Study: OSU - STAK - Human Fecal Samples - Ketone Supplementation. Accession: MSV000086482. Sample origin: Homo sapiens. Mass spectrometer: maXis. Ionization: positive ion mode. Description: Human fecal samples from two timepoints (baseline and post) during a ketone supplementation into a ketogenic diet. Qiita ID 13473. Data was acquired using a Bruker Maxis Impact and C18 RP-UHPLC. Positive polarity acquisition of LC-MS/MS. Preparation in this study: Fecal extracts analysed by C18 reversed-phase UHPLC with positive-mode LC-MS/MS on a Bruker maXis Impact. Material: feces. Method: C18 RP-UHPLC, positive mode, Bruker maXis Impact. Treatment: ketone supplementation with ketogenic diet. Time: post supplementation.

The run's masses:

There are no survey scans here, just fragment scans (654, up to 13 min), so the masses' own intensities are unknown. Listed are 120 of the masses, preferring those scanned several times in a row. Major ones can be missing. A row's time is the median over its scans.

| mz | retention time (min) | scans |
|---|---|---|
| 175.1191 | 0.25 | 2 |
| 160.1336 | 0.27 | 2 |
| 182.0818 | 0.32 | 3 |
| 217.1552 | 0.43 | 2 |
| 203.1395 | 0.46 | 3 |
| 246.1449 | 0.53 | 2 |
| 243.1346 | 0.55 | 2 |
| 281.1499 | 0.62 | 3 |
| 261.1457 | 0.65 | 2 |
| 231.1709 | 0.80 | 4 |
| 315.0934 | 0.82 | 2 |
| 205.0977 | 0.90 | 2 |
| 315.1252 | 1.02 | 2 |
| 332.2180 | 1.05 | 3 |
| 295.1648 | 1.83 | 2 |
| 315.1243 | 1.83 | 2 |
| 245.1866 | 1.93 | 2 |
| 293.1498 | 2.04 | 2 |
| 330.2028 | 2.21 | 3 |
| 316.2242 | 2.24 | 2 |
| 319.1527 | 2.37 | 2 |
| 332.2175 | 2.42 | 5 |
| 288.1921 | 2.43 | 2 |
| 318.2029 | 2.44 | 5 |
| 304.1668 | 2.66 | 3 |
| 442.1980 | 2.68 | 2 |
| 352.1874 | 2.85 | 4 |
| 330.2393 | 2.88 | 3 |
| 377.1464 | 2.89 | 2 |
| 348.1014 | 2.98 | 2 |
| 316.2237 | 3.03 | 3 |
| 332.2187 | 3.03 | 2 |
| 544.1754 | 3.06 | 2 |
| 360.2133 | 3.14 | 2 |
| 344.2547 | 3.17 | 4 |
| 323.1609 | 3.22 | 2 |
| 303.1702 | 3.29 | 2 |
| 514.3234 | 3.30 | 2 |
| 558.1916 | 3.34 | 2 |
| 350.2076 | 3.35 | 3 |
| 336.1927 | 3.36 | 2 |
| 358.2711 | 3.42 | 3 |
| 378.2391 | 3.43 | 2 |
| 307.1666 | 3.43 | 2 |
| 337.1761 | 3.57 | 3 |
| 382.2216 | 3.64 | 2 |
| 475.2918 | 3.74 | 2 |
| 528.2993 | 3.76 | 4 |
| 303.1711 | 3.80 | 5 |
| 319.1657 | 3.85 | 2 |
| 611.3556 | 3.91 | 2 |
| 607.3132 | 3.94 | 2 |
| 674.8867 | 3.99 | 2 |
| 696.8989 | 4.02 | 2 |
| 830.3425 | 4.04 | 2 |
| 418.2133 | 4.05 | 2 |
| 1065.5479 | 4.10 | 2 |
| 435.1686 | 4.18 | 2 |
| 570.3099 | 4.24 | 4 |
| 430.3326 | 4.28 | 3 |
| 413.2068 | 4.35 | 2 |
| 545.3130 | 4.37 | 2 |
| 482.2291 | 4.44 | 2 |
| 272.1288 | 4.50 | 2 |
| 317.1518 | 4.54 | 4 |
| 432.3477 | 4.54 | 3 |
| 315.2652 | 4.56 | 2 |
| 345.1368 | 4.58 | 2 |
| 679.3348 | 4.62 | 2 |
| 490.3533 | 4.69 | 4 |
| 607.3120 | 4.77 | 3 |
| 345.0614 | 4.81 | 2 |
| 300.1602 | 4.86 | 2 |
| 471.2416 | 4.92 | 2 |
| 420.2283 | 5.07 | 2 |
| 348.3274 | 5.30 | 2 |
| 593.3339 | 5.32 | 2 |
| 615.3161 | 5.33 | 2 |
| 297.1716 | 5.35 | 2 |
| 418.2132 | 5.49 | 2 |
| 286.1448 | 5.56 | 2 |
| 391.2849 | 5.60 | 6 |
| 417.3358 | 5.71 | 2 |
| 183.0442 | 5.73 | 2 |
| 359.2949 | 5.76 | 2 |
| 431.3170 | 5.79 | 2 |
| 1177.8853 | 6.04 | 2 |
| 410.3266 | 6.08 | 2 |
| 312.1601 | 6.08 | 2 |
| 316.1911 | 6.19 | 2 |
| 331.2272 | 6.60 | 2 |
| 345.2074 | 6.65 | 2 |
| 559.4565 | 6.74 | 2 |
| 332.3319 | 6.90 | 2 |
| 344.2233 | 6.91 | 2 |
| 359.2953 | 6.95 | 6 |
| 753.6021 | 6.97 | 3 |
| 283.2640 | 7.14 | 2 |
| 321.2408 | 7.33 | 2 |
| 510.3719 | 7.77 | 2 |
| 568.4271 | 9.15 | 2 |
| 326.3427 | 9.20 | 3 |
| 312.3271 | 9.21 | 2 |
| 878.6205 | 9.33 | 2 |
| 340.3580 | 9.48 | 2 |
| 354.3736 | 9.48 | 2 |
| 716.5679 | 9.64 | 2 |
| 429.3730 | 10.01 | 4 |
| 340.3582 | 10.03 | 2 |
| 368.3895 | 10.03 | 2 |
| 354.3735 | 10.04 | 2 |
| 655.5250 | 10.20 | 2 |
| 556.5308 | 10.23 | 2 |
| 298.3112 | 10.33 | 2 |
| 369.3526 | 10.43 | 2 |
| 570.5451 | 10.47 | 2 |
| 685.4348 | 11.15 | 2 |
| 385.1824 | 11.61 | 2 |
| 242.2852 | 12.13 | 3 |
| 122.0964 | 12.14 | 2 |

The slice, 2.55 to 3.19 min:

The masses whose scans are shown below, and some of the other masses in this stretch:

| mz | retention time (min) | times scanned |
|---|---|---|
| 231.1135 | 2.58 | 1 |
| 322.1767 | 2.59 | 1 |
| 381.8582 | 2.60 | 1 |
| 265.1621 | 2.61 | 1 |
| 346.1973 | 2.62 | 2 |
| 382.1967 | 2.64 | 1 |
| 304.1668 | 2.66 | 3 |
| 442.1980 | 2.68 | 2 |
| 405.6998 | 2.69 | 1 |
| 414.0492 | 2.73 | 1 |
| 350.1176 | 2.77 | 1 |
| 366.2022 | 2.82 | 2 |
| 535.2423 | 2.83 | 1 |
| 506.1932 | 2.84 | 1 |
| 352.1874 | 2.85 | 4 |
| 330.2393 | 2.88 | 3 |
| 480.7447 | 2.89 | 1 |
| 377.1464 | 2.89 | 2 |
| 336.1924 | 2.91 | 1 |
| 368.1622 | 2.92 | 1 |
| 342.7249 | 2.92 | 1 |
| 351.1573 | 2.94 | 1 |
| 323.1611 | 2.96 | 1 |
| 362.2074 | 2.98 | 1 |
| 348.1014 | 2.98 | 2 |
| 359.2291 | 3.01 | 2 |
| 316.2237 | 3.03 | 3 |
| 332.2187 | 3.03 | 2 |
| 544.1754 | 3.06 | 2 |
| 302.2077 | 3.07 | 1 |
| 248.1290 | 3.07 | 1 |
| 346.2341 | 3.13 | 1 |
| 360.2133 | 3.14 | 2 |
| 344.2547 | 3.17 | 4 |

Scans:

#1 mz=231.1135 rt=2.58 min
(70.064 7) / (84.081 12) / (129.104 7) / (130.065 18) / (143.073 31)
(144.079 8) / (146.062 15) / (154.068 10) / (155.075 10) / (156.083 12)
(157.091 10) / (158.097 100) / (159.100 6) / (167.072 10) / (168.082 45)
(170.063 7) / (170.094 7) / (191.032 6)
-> [M+H]+ of C13H14N2O2, probably Tetrahydroharman-3-carboxylic acid, CC1NC(C(=O)O)Cc2c1[nH]c1ccccc21. Class: Harmala alkaloids. A better scan would help confirm this.
Ranked candidates for C13H14N2O2 [M+H]+: 0.80 Tetrahydroharman-3-carboxylic acid, CC1NC(C(=O)O)Cc2c1[nH]c1ccccc21 | 0.20 not listed

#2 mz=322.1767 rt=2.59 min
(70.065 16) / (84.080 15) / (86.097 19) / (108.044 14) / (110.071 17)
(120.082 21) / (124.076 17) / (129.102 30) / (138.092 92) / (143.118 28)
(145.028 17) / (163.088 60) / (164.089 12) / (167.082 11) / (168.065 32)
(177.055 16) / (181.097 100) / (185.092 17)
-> Best ion formula, uncertain: C16H24N3O4+. This ion alone may not settle the call.

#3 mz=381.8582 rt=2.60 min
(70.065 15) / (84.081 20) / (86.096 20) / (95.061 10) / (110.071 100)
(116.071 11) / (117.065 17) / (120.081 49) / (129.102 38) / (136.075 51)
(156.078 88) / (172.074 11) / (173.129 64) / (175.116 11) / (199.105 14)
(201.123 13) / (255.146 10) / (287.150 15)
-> Fragments with one fitting formula: 129.102 C6H13N2O+, 120.081 C8H10N+, 110.071 C5H8N3+, 86.096 C5H12N+, 84.081 C5H10N+. No confident formula. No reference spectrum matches.

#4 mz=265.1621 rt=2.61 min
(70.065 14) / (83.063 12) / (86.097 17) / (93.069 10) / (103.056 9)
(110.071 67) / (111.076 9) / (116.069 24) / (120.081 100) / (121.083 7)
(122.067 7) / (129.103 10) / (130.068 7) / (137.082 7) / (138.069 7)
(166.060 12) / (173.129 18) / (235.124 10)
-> Fragments with one fitting formula: 173.129 C8H17N2O2+, 110.071 C5H8N3+, 93.069 C7H9+, 86.097 C5H12N+, 70.065 C4H8N+. No confident formula. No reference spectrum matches.

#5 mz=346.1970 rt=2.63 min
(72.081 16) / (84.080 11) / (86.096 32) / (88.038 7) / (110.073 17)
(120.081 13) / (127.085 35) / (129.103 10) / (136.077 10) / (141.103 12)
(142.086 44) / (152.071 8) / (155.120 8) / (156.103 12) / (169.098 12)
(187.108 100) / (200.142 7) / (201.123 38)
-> C15H28N3O6+; most likely C15H27N3O6 as [M+H]+. No structure assigned. A better scan would help confirm this.

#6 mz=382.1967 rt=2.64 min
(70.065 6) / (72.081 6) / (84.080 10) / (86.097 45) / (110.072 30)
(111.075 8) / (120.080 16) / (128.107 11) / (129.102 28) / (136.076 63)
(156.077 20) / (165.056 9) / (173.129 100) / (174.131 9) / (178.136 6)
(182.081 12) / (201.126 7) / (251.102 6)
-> Tentatively Leu-Tyr-Ser, CC(C)CC(N)C(=O)NC(Cc1ccc(O)cc1)C(=O)NC(CO)C(=O)O or a related isomer (C18H27N3O6, [M+H]+).

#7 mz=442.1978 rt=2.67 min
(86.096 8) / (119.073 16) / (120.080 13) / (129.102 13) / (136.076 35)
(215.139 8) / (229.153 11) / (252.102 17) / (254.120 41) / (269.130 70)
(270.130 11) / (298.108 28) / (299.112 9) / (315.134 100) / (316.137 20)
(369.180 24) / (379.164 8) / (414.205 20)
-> C23H28N3O6+; most likely C23H27N3O6 as [M+H]+. No structure assigned. Class: Carboxylic acids and derivatives.
Ranked candidates for C23H27N3O6 [M+H]+: 0.17 CC(C)C1NC(=O)C(N)Cc2ccc(O)c(c2)Oc2ccc(cc2)CC(C(=O)O)NC1=O (in silico) | 0.83 not listed

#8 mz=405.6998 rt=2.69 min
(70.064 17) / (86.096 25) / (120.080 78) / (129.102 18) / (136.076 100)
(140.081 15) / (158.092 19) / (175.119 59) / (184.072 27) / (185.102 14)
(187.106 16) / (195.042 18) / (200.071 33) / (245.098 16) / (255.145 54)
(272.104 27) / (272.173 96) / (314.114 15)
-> Fragments with one fitting formula: 158.092 C6H12N3O2+, 136.076 C8H10NO+, 129.102 C6H13N2O+, 120.080 C8H10N+, 86.096 C5H12N+. No confident formula. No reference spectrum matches.

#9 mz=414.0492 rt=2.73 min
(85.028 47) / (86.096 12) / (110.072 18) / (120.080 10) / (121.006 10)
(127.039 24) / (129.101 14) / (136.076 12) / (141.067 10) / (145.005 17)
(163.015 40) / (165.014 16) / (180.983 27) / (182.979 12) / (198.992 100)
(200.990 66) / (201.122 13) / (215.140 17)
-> [M+NH4]+ of C12H19Cl3O8; probably Sucralose, OCC1OC(OC2(CCl)OC(CCl)C(O)C2O)C(O)C(O)C1Cl or a near isomer. Class: Organooxygen compounds. A better scan would help confirm this.
Ranked candidates for C12H19Cl3O8 [M+NH4]+: 0.37 Sucralose, OCC1OC(OC2(CCl)OC(CCl)C(O)C2O)C(O)C(O)C1Cl | 0.07 OCC1OC(CCl)(OC2OC(CCl)C(Cl)C(O)C2O)C(O)C1O | 0.05 OC1C(CCl)OC(OC2(CCl)OC(CCl)C(O)C2O)C(O)C1O | 0.04 OCC1(OC2OC(CCl)C(Cl)C(O)C2O)OC(CCl)C(O)C1O | 0.47 not listed

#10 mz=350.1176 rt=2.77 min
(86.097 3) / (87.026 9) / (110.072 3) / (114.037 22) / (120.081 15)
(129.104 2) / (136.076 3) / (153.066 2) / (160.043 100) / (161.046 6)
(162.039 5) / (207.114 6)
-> C16H20N3O4S+; most likely C16H19N3O4S as [M+H]+. No structure assigned.

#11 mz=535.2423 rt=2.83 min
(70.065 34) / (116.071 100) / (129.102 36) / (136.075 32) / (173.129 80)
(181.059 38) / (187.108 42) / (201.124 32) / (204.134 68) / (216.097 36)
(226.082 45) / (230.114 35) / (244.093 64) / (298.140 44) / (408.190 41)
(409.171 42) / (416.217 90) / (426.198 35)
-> Fragments with one fitting formula: 129.102 C6H13N2O+, 116.071 C5H10NO2+, 70.065 C4H8N+. No confident formula. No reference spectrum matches.

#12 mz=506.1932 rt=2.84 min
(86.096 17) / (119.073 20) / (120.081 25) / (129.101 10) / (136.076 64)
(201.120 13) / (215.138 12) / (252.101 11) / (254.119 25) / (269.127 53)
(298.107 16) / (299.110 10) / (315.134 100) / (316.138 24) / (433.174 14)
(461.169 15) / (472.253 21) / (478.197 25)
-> C27H28N3O7+; most likely C27H27N3O7 as [M+H]+. No structure assigned. Class: Carboxylic acids and derivatives.
Ranked candidates for C27H27N3O7 [M+H]+: 0.14 NC1Cc2ccc(O)c(c2)Oc2ccc(cc2)CC(C(=O)O)NC(=O)C(Cc2ccc(O)cc2)NC1=O (in silico) | 0.03 NC1Cc2ccc(cc2)Oc2cc(ccc2O)CC(C(=O)O)N=C(O)C(Cc2ccc(O)cc2)N=C1O (in silico) | 0.83 not listed

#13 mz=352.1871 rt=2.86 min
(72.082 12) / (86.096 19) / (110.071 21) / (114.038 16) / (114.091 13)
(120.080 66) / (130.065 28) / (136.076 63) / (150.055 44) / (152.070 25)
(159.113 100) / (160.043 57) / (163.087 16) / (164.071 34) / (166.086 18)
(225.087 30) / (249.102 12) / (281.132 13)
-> C17H26N3O5+; most likely C17H25N3O5 as [M+H]+. No structure assigned.

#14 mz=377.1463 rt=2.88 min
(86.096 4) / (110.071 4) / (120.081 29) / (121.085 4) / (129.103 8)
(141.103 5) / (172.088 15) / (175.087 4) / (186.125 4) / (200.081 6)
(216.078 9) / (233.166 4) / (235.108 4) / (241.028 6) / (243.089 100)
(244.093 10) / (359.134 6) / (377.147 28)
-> [M+H]+ of C17H20N4O6, probably Riboflavin, Cc1cc2nc3c(=O)[nH]c(=O)nc-3n(CC(O)C(O)C(O)CO)c2cc1C. Class: Pteridines and derivatives.
Ranked candidates for C17H20N4O6 [M+H]+: 0.88 Riboflavin, Cc1cc2nc3c(=O)[nH]c(=O)nc-3n(CC(O)C(O)C(O)CO)c2cc1C | 0.12 not listed

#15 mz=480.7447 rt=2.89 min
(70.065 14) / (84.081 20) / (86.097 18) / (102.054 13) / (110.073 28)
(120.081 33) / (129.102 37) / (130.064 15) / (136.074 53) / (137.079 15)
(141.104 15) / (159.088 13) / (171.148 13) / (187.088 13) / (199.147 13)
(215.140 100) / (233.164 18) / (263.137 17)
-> Fragments with one fitting formula: 129.102 C6H13N2O+, 120.081 C8H10N+, 86.097 C5H12N+, 84.081 C5H10N+, 70.065 C4H8N+. No confident formula. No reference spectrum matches.

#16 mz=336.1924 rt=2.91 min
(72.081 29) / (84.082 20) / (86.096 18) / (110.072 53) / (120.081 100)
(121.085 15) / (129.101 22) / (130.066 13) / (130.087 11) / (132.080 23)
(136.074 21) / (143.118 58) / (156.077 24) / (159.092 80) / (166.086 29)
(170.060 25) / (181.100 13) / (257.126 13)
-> C17H26N3O4+; most likely C17H25N3O4 as [M+H]+. No structure assigned.
Ranked candidates for C17H25N3O4 [M+H]+: 0.14 Gly-Leu-Phe, CC(C)CC(NC(=O)CN)C(=O)NC(Cc1ccccc1)C(=O)O | 0.06 Ala-Val-Phe, CC(N)C(=O)NC(C(=O)NC(Cc1ccccc1)C(=O)O)C(C)C | 0.06 Val-Ala-Phe, CC(NC(=O)C(N)C(C)C)C(=O)NC(Cc1ccccc1)C(=O)O | 0.03 Leu-Gly-Phe, CC(C)CC(N)C(=O)NCC(=O)NC(Cc1ccccc1)C(=O)O | 0.71 not listed

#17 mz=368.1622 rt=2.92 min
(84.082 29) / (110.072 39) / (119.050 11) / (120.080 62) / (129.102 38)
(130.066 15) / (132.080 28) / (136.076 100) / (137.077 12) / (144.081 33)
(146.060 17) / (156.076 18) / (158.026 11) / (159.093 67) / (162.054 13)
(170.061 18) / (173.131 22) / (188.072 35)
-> Tentatively Tryptophyltyrosine, NC(Cc1c[nH]c2ccccc12)C(=O)NC(Cc1ccc(O)cc1)C(=O)O or a related isomer (C20H21N3O4, [M+H]+).

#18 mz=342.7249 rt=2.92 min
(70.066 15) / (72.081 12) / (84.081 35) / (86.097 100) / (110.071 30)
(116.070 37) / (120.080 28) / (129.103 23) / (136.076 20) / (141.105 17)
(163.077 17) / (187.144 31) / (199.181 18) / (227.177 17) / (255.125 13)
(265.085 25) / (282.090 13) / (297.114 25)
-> Fragments with one fitting formula: 120.080 C8H10N+, 116.070 C5H10NO2+, 110.071 C5H8N3+, 86.097 C5H12N+, 84.081 C5H10N+. No confident formula. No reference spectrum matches.

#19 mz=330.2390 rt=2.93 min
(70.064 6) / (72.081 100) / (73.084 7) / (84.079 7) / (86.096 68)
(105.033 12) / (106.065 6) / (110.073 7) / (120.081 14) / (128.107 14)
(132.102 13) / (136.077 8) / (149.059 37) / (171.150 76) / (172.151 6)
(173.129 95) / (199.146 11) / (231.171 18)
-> C16H32N3O4+; most likely C16H31N3O4 as [M+H]+. No structure assigned.

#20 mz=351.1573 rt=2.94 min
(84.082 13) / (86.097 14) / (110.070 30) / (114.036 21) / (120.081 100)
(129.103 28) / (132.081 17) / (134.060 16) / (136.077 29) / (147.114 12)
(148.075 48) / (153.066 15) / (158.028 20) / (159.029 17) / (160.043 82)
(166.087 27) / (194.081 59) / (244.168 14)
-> Fragments with one fitting formula: 166.087 C9H12NO2+, 132.081 C9H10N+, 120.081 C8H10N+, 86.097 C5H12N+. No confident formula. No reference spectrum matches.

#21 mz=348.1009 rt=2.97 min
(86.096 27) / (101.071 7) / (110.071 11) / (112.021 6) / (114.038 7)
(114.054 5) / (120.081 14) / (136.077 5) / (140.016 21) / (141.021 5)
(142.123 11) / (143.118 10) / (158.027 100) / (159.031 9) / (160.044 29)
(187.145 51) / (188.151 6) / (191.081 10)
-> C16H18N3O4S+; most likely C16H17N3O4S as [M+H]+. No structure assigned. Class: Lactams.

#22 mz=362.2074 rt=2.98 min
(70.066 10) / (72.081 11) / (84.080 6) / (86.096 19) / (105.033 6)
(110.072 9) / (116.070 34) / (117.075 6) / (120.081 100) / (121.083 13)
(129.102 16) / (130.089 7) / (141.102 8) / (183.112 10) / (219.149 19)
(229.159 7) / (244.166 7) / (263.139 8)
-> Best ion formula, uncertain: C19H28N3O4+.
Ranked candidates for C19H27N3O4 [M+H]+: 0.16 Val-Phe-Pro, CC(C)C(N)C(=O)NC(Cc1ccccc1)C(=O)N1CCCC1C(=O)O | 0.11 Phe-Val-Pro, CC(C)C(NC(=O)C(N)Cc1ccccc1)C(=O)N1CCCC1C(=O)O | 0.04 CCCC(N)C(=O)NC(Cc1ccccc1)C(=O)N1CCCC1C(=O)O (in silico) | 0.69 not listed

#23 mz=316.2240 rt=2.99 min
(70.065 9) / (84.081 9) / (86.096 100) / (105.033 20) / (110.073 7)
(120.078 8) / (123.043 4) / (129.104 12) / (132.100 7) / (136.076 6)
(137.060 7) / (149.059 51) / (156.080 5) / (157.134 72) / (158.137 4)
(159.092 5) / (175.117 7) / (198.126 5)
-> C15H30N3O4+; most likely C15H29N3O4 as [M+H]+. No structure assigned.
Ranked candidates for C15H29N3O4 [M+H]+: 0.12 Ala-Leu-Leu, CC(C)CC(NC(=O)C(CC(C)C)NC(=O)C(C)N)C(=O)O | 0.05 Ala-Leu-Ile, CCC(C)C(NC(=O)C(CC(C)C)NC(=O)C(C)N)C(=O)O | 0.04 Ala-Ile-Ile, CCC(C)C(NC(=O)C(NC(=O)C(C)N)C(C)CC)C(=O)O | 0.04 Ala-Ile-Leu, CCC(C)C(NC(=O)C(C)N)C(=O)NC(CC(C)C)C(=O)O | 0.75 not listed

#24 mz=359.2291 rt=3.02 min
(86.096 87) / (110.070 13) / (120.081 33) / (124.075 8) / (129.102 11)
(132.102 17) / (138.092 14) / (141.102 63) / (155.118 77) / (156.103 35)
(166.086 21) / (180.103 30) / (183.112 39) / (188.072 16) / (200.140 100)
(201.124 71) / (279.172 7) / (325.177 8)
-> Tentatively Asn-Ile-Leu, CCC(C)C(NC(=O)C(N)CC(N)=O)C(=O)NC(CC(C)C)C(=O)O or a related isomer (C16H30N4O5, [M+H]+). Class: Polypeptides.

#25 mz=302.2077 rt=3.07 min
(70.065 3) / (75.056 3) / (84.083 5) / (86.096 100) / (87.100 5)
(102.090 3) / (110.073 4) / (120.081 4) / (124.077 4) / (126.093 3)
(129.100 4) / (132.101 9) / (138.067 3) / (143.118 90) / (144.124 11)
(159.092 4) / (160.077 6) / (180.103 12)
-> C14H28N3O4+; most likely C14H27N3O4 as [M+H]+. No structure assigned.
Ranked candidates for C14H27N3O4 [M+H]+: 0.07 Gly-Ile-Ile, CCC(C)C(NC(=O)C(NC(=O)CN)C(C)CC)C(=O)O | 0.04 Gly-Leu-Ile, CCC(C)C(NC(=O)C(CC(C)C)NC(=O)CN)C(=O)O | 0.03 Gly-Ile-Leu, CCC(C)C(NC(=O)CN)C(=O)NC(CC(C)C)C(=O)O | 0.86 not listed

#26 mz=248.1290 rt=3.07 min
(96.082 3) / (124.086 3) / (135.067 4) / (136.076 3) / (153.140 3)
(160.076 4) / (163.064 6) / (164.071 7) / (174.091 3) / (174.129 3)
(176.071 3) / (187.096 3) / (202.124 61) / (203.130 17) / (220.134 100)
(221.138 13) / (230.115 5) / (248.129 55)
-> Composition C14H18NO3+; not identified further.

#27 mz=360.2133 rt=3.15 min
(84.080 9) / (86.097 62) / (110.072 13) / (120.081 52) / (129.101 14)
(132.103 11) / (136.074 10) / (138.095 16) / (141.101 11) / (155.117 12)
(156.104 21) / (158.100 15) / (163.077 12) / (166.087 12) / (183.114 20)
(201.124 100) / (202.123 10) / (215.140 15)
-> C16H30N3O6+; most likely C16H29N3O6 as [M+H]+. No structure assigned. Class: Polypeptides.

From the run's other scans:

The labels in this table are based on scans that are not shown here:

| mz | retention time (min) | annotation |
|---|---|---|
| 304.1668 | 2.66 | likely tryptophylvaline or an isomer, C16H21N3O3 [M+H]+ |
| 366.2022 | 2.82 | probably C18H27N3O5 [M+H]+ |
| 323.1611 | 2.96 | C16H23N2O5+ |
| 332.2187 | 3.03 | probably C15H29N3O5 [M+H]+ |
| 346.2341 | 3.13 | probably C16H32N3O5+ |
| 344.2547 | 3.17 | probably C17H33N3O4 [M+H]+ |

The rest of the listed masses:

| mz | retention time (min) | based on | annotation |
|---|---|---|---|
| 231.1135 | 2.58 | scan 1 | likely Tetrahydroharman-3-carboxylic acid, C13H14N2O2 [M+H]+ |
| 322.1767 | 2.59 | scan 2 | tentatively C16H24N3O4+ |
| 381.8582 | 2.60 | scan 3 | unassigned |
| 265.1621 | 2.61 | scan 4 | unassigned |
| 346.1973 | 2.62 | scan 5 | probably C15H27N3O6 [M+H]+ |
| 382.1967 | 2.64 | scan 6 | tentatively Leu-Tyr-Ser or an isomer, C18H27N3O6 [M+H]+ |
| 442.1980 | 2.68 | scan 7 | probably C23H27N3O6 [M+H]+ |
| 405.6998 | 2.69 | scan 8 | unassigned |
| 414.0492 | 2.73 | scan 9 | likely Sucralose or an isomer, C12H19Cl3O8 [M+NH4]+ |
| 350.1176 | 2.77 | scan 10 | probably C16H19N3O4S [M+H]+ |
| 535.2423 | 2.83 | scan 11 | unassigned |
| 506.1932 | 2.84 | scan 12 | probably C27H27N3O7 [M+H]+ |
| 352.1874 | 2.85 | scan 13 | probably C17H25N3O5 [M+H]+ |
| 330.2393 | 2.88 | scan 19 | probably C16H31N3O4 [M+H]+ |
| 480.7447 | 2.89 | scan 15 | unassigned |
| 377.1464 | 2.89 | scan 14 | likely Riboflavin, C17H20N4O6 [M+H]+ |
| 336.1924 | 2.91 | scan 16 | probably C17H25N3O4 [M+H]+ |
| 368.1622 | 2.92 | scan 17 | tentatively Tryptophyltyrosine or an isomer, C20H21N3O4 [M+H]+ |
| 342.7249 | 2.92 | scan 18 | unassigned |
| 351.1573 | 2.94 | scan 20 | unassigned |
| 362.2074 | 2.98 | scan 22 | tentatively C19H28N3O4+ |
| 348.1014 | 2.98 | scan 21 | probably C16H17N3O4S [M+H]+ |
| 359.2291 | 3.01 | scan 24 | tentatively Asn-Ile-Leu or an isomer, C16H30N4O5 [M+H]+ |
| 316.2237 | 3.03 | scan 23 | probably C15H29N3O4 [M+H]+ |
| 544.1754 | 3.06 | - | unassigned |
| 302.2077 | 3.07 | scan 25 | probably C14H27N3O4 [M+H]+ |
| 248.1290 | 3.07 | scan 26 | C14H18NO3+ |
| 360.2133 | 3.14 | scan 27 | probably C16H29N3O6 [M+H]+ |